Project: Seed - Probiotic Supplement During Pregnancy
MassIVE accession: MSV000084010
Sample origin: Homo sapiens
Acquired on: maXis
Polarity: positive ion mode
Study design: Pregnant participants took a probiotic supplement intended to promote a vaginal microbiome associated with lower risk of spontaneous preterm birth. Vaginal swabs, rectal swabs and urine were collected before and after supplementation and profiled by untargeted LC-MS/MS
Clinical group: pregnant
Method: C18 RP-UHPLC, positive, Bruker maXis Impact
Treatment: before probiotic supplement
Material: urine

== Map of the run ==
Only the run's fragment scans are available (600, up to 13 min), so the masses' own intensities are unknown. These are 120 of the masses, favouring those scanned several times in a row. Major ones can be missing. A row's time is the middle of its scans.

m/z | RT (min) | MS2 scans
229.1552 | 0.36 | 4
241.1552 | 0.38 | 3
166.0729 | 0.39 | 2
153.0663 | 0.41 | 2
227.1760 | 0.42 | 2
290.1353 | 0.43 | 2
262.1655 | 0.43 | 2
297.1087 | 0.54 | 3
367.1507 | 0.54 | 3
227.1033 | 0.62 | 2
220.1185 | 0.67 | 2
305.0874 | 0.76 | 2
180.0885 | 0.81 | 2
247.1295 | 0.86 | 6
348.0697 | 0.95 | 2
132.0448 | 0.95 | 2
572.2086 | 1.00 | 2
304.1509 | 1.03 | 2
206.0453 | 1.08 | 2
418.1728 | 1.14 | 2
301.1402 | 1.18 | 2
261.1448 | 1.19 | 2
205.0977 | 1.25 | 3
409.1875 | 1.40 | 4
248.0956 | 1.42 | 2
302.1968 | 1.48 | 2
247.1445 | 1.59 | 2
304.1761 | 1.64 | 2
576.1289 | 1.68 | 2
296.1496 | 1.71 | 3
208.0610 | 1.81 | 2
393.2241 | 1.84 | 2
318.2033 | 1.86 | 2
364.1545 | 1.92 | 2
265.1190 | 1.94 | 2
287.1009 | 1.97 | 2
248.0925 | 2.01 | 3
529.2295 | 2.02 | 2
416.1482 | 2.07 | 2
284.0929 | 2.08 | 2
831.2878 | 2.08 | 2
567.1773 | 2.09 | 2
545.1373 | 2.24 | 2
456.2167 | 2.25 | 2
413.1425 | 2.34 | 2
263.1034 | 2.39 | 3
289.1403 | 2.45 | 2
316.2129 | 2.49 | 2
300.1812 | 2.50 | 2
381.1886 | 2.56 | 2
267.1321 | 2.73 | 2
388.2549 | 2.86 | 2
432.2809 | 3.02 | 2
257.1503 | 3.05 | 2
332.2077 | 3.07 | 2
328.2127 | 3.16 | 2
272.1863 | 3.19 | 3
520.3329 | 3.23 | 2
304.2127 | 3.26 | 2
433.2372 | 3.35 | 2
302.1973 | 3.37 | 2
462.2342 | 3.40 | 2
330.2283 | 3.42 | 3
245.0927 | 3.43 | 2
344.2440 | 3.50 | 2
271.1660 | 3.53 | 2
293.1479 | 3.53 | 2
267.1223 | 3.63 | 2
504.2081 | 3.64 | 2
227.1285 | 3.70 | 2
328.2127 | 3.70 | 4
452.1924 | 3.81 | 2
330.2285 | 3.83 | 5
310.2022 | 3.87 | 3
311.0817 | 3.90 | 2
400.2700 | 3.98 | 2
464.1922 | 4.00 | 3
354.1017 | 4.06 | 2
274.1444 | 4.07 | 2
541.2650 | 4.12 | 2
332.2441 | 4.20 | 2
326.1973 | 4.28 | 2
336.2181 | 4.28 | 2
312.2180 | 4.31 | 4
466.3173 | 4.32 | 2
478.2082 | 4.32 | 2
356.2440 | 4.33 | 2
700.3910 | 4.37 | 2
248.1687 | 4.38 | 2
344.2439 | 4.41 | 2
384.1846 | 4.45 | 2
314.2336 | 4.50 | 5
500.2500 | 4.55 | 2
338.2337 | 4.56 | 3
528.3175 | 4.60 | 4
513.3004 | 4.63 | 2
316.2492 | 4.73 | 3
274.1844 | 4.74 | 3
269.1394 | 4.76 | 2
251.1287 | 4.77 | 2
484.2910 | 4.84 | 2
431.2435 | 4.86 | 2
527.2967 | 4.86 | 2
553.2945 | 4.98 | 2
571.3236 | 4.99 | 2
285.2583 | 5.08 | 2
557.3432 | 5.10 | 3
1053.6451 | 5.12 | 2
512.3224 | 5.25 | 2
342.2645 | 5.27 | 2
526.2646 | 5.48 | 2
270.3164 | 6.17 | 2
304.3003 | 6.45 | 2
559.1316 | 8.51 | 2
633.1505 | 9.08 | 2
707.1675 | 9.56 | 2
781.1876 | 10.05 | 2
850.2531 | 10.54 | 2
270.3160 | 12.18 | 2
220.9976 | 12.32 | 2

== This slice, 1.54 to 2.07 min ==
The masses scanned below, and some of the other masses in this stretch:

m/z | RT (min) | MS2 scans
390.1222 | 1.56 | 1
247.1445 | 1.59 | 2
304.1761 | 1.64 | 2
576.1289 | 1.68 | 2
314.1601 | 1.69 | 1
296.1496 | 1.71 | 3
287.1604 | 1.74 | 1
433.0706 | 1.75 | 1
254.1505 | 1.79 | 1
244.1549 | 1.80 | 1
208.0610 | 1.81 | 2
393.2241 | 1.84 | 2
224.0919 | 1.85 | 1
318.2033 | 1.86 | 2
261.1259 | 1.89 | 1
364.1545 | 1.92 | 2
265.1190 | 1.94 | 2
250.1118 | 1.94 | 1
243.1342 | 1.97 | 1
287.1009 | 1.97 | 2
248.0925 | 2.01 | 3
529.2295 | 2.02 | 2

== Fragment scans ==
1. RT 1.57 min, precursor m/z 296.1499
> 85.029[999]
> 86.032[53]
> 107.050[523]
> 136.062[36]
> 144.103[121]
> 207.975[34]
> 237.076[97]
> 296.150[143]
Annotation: The ion is C15H22NO5+.
Peaks:
- 85.029: C4H5O2+
- 107.050: C7H7O+
- 144.103: C7H14NO2+
- 237.076: C12H13O5+ loss of C3H9N
- 296.150: C15H22NO5+ (precursor)
Ranked candidates for C15H21NO5 [M+H]+:
- 4-hydroxyphenylacetoylcarnitine, C[N+](C)(C)CC(CC(=O)[O-])OC(=O)Cc1ccc(O)cc1 28%
- C[N+](C)(C)CC(CC(=O)[O-])OC(=O)Cc1cccc(O)c1 (in silico) 3%
- none of these 69%

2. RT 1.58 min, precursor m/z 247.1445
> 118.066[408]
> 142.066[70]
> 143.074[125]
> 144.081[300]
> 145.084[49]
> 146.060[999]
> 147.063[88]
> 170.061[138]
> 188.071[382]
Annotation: The ion is C14H19N2O2+.
Peaks:
- 118.066: C8H8N+
- 142.066: C10H8N+
- 143.074: C10H9N+•
- 144.081: C10H10N+
- 146.060: C9H8NO+
- 170.061: C11H8NO+
- 188.071: C11H10NO2+ loss of C3H9N

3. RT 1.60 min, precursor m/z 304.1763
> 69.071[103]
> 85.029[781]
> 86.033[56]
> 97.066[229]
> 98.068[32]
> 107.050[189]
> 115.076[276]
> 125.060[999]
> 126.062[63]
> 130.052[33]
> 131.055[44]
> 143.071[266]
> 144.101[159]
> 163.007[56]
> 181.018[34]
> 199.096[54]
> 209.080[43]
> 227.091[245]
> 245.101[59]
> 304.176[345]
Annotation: acylcarnitine; CAR 7:1;O2; C14H25NO6; [M+H]+.
Peaks:
- 85.029: C4H5O2+
- 97.066: C6H9O+
- 107.050: C7H7O+
- 115.076: C6H11O2+
- 125.060: C7H9O2+
- 143.071: C7H11O3+
- 227.091: C11H15O5+
- 304.176: C14H26NO6+ (precursor)

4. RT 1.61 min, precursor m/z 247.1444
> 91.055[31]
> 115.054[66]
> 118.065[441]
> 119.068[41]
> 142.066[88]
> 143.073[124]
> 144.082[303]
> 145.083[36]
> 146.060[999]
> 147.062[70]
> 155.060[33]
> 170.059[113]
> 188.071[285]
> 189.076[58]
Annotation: The ion is C14H19N2O2+.
Peaks:
- 115.054: C9H7+
- 118.065: C8H8N+
- 142.066: C10H8N+
- 143.073: C10H9N+•
- 144.082: C10H10N+
- 146.060: C9H8NO+
- 188.071: C11H10NO2+ loss of C3H9N

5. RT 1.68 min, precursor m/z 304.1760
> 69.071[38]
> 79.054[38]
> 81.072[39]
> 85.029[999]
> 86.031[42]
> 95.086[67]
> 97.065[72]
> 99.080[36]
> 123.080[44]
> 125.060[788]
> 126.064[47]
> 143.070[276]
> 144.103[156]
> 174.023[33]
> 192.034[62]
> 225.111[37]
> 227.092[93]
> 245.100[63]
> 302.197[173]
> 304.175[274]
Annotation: acylcarnitine; CAR 7:1;O2; C14H25NO6; [M+H]+. Only the carbons, unsaturation and extra oxygens of the chain are known.
Peaks:
- 85.029: C4H5O2+
- 95.086: C7H11+
- 97.065: C6H9O+
- 123.080: C8H11O+
- 125.060: C7H9O2+
- 143.070: C7H11O3+
- 144.103: C7H14NO2+
- 227.092: C11H15O5+
- 304.175: C14H26NO6+ (precursor)

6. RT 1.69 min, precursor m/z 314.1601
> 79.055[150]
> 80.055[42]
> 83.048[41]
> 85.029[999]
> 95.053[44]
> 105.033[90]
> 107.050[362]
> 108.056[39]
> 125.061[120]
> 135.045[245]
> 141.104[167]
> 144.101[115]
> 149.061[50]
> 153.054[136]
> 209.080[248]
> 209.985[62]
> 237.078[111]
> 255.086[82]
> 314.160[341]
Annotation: Tentative composition C15H24NO6+. This ion alone may not settle the call.
Peaks:
- 79.055: C6H7+
- 85.029: C4H5O2+
- 107.050: C7H7O+
- 125.061: C7H9O2+
- 135.045: C8H7O2+
- 153.054: C8H9O3+
- 314.160: C15H24NO6+ (precursor)

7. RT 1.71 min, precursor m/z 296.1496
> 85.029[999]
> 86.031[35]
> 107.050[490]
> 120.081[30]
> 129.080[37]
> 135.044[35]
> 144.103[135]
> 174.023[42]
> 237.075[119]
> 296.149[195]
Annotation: The ion is C15H22NO5+. Class: Fatty Acyls.
Peaks:
- 85.029: C4H5O2+
- 107.050: C7H7O+
- 144.103: C7H14NO2+
- 296.149: C15H22NO5+ (precursor)
Ranked candidates for C15H21NO5 [M+H]+:
- 4-hydroxyphenylacetoylcarnitine, C[N+](C)(C)CC(CC(=O)[O-])OC(=O)Cc1ccc(O)cc1 28%
- C[N+](C)(C)CC(CC(=O)[O-])OC(=O)Cc1cccc(O)c1 (in silico) 3%
- none of these 69%

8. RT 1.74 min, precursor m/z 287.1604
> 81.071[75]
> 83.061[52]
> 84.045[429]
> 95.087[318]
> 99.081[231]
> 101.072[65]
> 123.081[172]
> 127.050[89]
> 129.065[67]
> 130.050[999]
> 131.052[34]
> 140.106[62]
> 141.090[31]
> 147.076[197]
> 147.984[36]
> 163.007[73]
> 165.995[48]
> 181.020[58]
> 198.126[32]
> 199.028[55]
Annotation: C13H23N2O5+; most likely C13H22N2O5 as [M+H]+. No structure assigned. Class: Carboxylic acids and derivatives.
Peaks:
- 83.061: C4H7N2+
- 84.045: C4H6NO+
- 95.087: C7H11+
- 99.081: C6H11O+
- 101.072: C4H9N2O+
- 123.081: C8H11O+
- 127.050: C5H7N2O2+
- 129.065: C5H9N2O2+
- 130.050: C5H8NO3+
- 147.076: C5H11N2O3+

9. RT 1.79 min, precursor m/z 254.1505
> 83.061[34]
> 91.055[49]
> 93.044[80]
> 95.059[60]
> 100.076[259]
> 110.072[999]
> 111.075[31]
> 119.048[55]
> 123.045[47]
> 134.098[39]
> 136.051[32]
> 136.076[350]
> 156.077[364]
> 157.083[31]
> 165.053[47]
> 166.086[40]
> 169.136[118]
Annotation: C12H20N3O3+; most likely C12H19N3O3 as [M+H]+. No structure assigned.
Peaks:
- 91.055: C7H7+
- 93.044: C5H5N2+
- 100.076: C5H10NO+
- 110.072: C5H8N3+
- 123.045: C7H7O2+
- 136.076: C8H10NO+
- 156.077: C6H10N3O2+ loss of C6H10O
- 166.086: C9H12NO2+ loss of C3H8N2O

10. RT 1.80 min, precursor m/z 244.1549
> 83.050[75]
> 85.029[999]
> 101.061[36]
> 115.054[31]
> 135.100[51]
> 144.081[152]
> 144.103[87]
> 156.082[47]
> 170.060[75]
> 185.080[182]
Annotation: The ion is C12H22NO4+.
Peaks:
- 83.050: C5H7O+
- 85.029: C4H5O2+
- 144.081: C10H10N+
- 144.103: C7H14NO2+

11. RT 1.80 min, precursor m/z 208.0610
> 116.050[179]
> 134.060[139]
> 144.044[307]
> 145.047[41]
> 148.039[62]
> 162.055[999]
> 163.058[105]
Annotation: C10H10NO4+; most likely C10H9NO4 as [M+H]+. No structure assigned.
Peaks:
- 116.050: C8H6N+ loss of C2H4O4
- 134.060: C8H8NO+ loss of C2H2O3
- 144.044: C9H6NO+ loss of CH2O2 + H2O
- 148.039: C8H6NO2+ loss of C2H4O2
- 162.055: C9H8NO2+ loss of CH2O2
Ranked candidates for C10H9NO4 [M+H]+:
- 2-(7-hydroxy-2-oxo-1,3-dihydroindol-3-yl)acetic acid, O=C(O)CC1C(=O)Nc2c(O)cccc21 14%
- 2-(6-hydroxy-2-oxo-1,3-dihydroindol-3-yl)acetic acid, O=C(O)CC1C(=O)Nc2cc(O)ccc21 5%
- 2-(5-hydroxy-2-oxo-1,3-dihydroindol-3-yl)acetic acid, O=C(O)CC1C(=O)Nc2ccc(O)cc21 (in silico) 3%
- none of these 78%

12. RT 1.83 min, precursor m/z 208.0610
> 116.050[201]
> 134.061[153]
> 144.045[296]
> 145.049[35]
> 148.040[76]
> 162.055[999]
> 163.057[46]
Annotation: C10H10NO4+; most likely C10H9NO4 as [M+H]+. No structure assigned. Class: Indoles and derivatives.
Peaks:
- 116.050: C8H6N+ loss of C2H4O4
- 134.061: C8H8NO+ loss of C2H2O3
- 144.045: C9H6NO+ loss of CH2O2 + H2O
- 148.040: C8H6NO2+ loss of C2H4O2
- 162.055: C9H8NO2+ loss of CH2O2
Ranked candidates for C10H9NO4 [M+H]+:
- 2-(7-hydroxy-2-oxo-1,3-dihydroindol-3-yl)acetic acid, O=C(O)CC1C(=O)Nc2c(O)cccc21 14%
- 2-(6-hydroxy-2-oxo-1,3-dihydroindol-3-yl)acetic acid, O=C(O)CC1C(=O)Nc2cc(O)ccc21 5%
- 2-(5-hydroxy-2-oxo-1,3-dihydroindol-3-yl)acetic acid, O=C(O)CC1C(=O)Nc2ccc(O)cc21 (in silico) 3%
- none of these 78%

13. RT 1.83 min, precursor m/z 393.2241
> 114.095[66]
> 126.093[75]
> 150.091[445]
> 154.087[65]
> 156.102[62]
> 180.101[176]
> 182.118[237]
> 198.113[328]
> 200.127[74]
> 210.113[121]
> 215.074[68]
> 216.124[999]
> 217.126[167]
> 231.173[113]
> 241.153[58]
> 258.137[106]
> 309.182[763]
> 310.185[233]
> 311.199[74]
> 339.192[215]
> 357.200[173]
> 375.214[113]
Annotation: C17H33N2O8+; most likely C17H32N2O8 as [M+H]+. No structure assigned.
Peaks:
- 150.091: C9H12NO+
- 154.087: C8H12NO2+
- 156.102: C8H14NO2+
- 182.118: C10H16NO2+
- 198.113: C10H16NO3+
- 210.113: C11H16NO3+
- 216.124: C10H18NO4+
- 258.137: C15H18N2O2+•
- 309.182: C16H25N2O4+
- 339.192: C17H27N2O5+ loss of 3 H2O
- 375.214: C17H31N2O7+ loss of H2O

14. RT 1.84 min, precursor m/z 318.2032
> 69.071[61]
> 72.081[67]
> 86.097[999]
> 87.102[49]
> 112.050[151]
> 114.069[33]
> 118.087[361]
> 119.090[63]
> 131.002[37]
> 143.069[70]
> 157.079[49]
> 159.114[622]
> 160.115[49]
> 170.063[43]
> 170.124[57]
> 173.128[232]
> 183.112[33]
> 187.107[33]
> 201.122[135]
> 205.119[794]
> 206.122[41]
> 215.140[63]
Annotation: C14H28N3O5+; most likely C14H27N3O5 as [M+H]+. No structure assigned.
Peaks:
- 72.081: C4H10N+
- 86.097: C5H12N+
- 112.050: C4H6N3O+
- 118.087: C5H12NO2+
- 159.114: C7H15N2O2+
- 173.128: C8H17N2O2+
- 205.119: C8H17N2O4+
- 215.140: C10H19N2O3+
Ranked candidates for C14H27N3O5 [M+H]+:
- Ile-Ser-Val, CCC(C)C(N)C(=O)NC(CO)C(=O)NC(C(=O)O)C(C)C 44%
- none of these 56%

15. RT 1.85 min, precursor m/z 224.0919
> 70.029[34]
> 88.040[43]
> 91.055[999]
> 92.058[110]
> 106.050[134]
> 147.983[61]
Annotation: C11H14NO4+; most likely C11H13NO4 as [M+H]+. No structure assigned.
Peaks:
- 88.040: C3H6NO2+
- 91.055: C7H7+
- 106.050: C3H8NO3+
Ranked candidates for C11H13NO4 [M+H]+:
- phenylacetylserine, O=C(Cc1ccccc1)NC(CO)C(=O)O 9%
- CC(NC(=O)OCc1ccccc1)C(=O)O 3%
- none of these 88%

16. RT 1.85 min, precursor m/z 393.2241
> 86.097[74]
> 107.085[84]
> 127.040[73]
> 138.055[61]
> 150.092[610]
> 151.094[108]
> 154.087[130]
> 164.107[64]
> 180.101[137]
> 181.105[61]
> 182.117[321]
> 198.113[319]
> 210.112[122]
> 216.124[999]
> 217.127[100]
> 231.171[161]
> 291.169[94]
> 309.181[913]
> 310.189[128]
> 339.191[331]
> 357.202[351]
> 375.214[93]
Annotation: C17H33N2O8+; most likely C17H32N2O8 as [M+H]+. No structure assigned.
Peaks:
- 86.097: C5H12N+
- 127.040: C6H7O3+
- 138.055: C7H8NO2+
- 150.092: C9H12NO+
- 154.087: C8H12NO2+
- 164.107: C10H14NO+
- 182.117: C10H16NO2+
- 198.113: C10H16NO3+
- 216.124: C10H18NO4+
- 231.171: C11H23N2O3+
- 309.181: C16H25N2O4+
- 310.189: C16H26N2O4+•
- 357.202: C17H29N2O6+ loss of 2 H2O
- 375.214: C17H31N2O7+ loss of H2O

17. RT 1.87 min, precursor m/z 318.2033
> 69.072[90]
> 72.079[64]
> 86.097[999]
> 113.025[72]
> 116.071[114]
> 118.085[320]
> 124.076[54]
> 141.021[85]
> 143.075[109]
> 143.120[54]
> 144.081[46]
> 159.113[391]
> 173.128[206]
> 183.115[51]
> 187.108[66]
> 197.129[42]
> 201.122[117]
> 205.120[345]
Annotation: C14H28N3O5+; most likely C14H27N3O5 as [M+H]+. No structure assigned.
Peaks:
- 86.097: C5H12N+
- 113.025: C5H5O3+
- 116.071: C5H10NO2+
- 124.076: C7H10NO+
- 159.113: C7H15N2O2+
- 173.128: C8H17N2O2+
- 187.108: C8H15N2O3+
- 197.129: C10H17N2O2+
- 205.120: C8H17N2O4+
Ranked candidates for C14H27N3O5 [M+H]+:
- Ile-Ser-Val, CCC(C)C(N)C(=O)NC(CO)C(=O)NC(C(=O)O)C(C)C 44%
- none of these 56%

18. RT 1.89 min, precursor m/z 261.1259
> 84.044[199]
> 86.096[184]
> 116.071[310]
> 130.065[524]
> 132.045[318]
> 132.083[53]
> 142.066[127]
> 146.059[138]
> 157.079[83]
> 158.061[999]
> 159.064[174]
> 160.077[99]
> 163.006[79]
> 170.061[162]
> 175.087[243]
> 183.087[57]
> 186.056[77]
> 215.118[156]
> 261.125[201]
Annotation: Fragments with one fitting formula: 142.066 C10H8N+, 116.071 C5H10NO2+, 86.096 C5H12N+, 84.044 C4H6NO+. No formula scored well. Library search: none.

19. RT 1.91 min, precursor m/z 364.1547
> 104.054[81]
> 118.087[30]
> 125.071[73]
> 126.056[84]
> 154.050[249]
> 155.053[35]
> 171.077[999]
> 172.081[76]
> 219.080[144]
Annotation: [M+H]+ of C14H25N3O6S; a weak lead is Asp-Met-Val, CSCCC(NC(=O)C(N)CC(=O)O)C(=O)NC(C(=O)O)C(C)C or something close to it.
Peaks:
- 104.054: C4H10NS+
- 125.071: C6H9N2O+
- 126.056: C6H8NO2+
- 154.050: C7H8NO3+
- 171.077: C7H11N2O3+
- 219.080: C8H15N2O3S+
Ranked candidates for C14H25N3O6S [M+H]+:
- Asp-Met-Val, CSCCC(NC(=O)C(N)CC(=O)O)C(=O)NC(C(=O)O)C(C)C 31%
- none of these 69%

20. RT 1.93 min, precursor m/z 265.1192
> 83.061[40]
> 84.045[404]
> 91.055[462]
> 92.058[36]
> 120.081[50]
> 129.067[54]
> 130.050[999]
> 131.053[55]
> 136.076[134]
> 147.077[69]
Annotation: Phenylacetylglutamine, C13H16N2O4, [M+H]+, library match (level 2). SMILES C(C(=O)NC(CCC(N)=O)C(=O)O)c1ccccc1.
Peaks:
- 83.061: C4H7N2+
- 84.045: C4H6NO+
- 91.055: C7H7+ benzyl/tropylium
- 129.067: C5H9N2O2+
- 130.050: C5H8NO3+ from *C(CCC(N)=O)C(=O)O
- 136.076: C8H10NO+ from *NC(=O)Cc1ccccc1
- 147.077: C5H11N2O3+ from *NC(CCC(N)=O)C(=O)O

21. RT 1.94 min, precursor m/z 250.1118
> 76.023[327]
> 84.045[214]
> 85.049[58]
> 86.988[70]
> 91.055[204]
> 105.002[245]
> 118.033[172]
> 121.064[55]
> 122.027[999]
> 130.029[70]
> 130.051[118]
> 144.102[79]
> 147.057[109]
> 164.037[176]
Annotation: Tentative composition C10H20NO4S+. Class: Carboxylic acids and derivatives.
Peaks:
- 84.045: C4H6NO+
- 91.055: C7H7+
- 105.002: C3H5O2S+
- 118.033: C4H8NOS+
- 122.027: C3H8NO2S+
- 130.051: C5H8NO3+
- 144.102: C7H14NO2+
Ranked candidates for C10H19NO4S [M+H]+:
- CCCCC(O)CC(=O)NC(CS)C(=O)O (in silico) 14%
- N-acetylfelinine*, CC(=O)NC(CSC(C)(C)CCO)C(=O)O 5%
- none of these 81%

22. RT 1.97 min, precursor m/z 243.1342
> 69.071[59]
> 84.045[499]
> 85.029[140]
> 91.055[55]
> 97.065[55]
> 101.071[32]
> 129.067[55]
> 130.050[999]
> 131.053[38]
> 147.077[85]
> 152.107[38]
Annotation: C11H19N2O4+; most likely C11H18N2O4 as [M+H]+. No structure assigned. Class: Carboxylic acids and derivatives.
Peaks:
- 69.071: C5H9+
- 84.045: C4H6NO+
- 85.029: C4H5O2+
- 91.055: C7H7+
- 97.065: C6H9O+
- 129.067: C5H9N2O2+
- 130.050: C5H8NO3+
- 147.077: C5H11N2O3+ loss of C6H8O
Ranked candidates for C11H18N2O4 [M+H]+:
- 5-amino-2-(hex-2-enoylamino)-5-oxopentanoic acid, CCCC=CC(=O)NC(CCC(N)=O)C(=O)O (in silico) 19%
- none of these 81%

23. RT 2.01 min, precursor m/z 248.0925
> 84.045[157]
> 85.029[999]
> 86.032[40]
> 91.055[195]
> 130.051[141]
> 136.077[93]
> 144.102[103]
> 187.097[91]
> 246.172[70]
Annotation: C13H14NO4+; most likely C13H13NO4 as [M+H]+. No structure assigned.
Peaks:
- 84.045: C4H6NO+
- 85.029: C4H5O2+
- 91.055: C7H7+
- 130.051: C5H8NO3+
- 136.077: C8H10NO+

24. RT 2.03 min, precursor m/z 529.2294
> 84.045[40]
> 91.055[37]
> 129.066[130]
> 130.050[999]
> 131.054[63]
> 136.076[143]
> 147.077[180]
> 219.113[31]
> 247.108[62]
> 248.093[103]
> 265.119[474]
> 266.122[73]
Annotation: Comes out with scan 20, and the two masses fit one molecule, C13H16N2O4, as [M+H]+ there and [2M+H]+ here. The ion is then C26H33N4O8+.
Peaks:
- 129.066: C5H9N2O2+
- 130.050: C5H8NO3+
- 136.076: C8H10NO+
- 147.077: C5H11N2O3+
- 247.108: C13H15N2O3+
- 248.093: C13H14NO4+
- 265.119: C13H17N2O4+

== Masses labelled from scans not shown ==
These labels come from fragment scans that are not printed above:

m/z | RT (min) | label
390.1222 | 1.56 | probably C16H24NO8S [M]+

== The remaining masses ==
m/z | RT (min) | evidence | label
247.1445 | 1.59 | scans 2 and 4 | C14H19N2O2+
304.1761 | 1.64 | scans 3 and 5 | CAR 7:1;O2, C14H25NO6 [M+H]+
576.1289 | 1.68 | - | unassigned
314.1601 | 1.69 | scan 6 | tentatively C15H24NO6+
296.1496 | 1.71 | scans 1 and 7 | C15H22NO5+
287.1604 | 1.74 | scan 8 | probably C13H22N2O5 [M+H]+
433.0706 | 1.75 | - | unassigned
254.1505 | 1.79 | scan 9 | probably C12H19N3O3 [M+H]+
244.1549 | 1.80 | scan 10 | C12H22NO4+
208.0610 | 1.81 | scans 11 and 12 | probably C10H9NO4 [M+H]+
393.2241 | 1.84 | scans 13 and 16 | probably C17H32N2O8 [M+H]+
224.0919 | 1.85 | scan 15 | probably C11H13NO4 [M+H]+
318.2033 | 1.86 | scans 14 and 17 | probably C14H27N3O5 [M+H]+
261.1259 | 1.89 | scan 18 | unassigned
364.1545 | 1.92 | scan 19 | tentatively Asp-Met-Val or an isomer, C14H25N3O6S [M+H]+
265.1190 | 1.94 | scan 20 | putatively Phenylacetylglutamine, C13H16N2O4 [M+H]+
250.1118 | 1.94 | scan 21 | tentatively C10H20NO4S+
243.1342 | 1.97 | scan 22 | probably C11H18N2O4 [M+H]+
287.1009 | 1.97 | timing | probably [M+Na]+ of the molecule that gives 265.1190 (putatively Phenylacetylglutamine)
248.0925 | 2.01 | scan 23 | probably C13H13NO4 [M+H]+
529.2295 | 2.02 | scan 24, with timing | probably [2M+H]+ of the molecule that gives 265.1190 (putatively Phenylacetylglutamine)

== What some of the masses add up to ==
- At 1.94 min, 3 masses probably come from one molecule, putatively Phenylacetylglutamine (C13H16N2O4): 265.1190 [M+H]+, 287.1009 [M+Na]+ and 529.2295 [2M+H]+.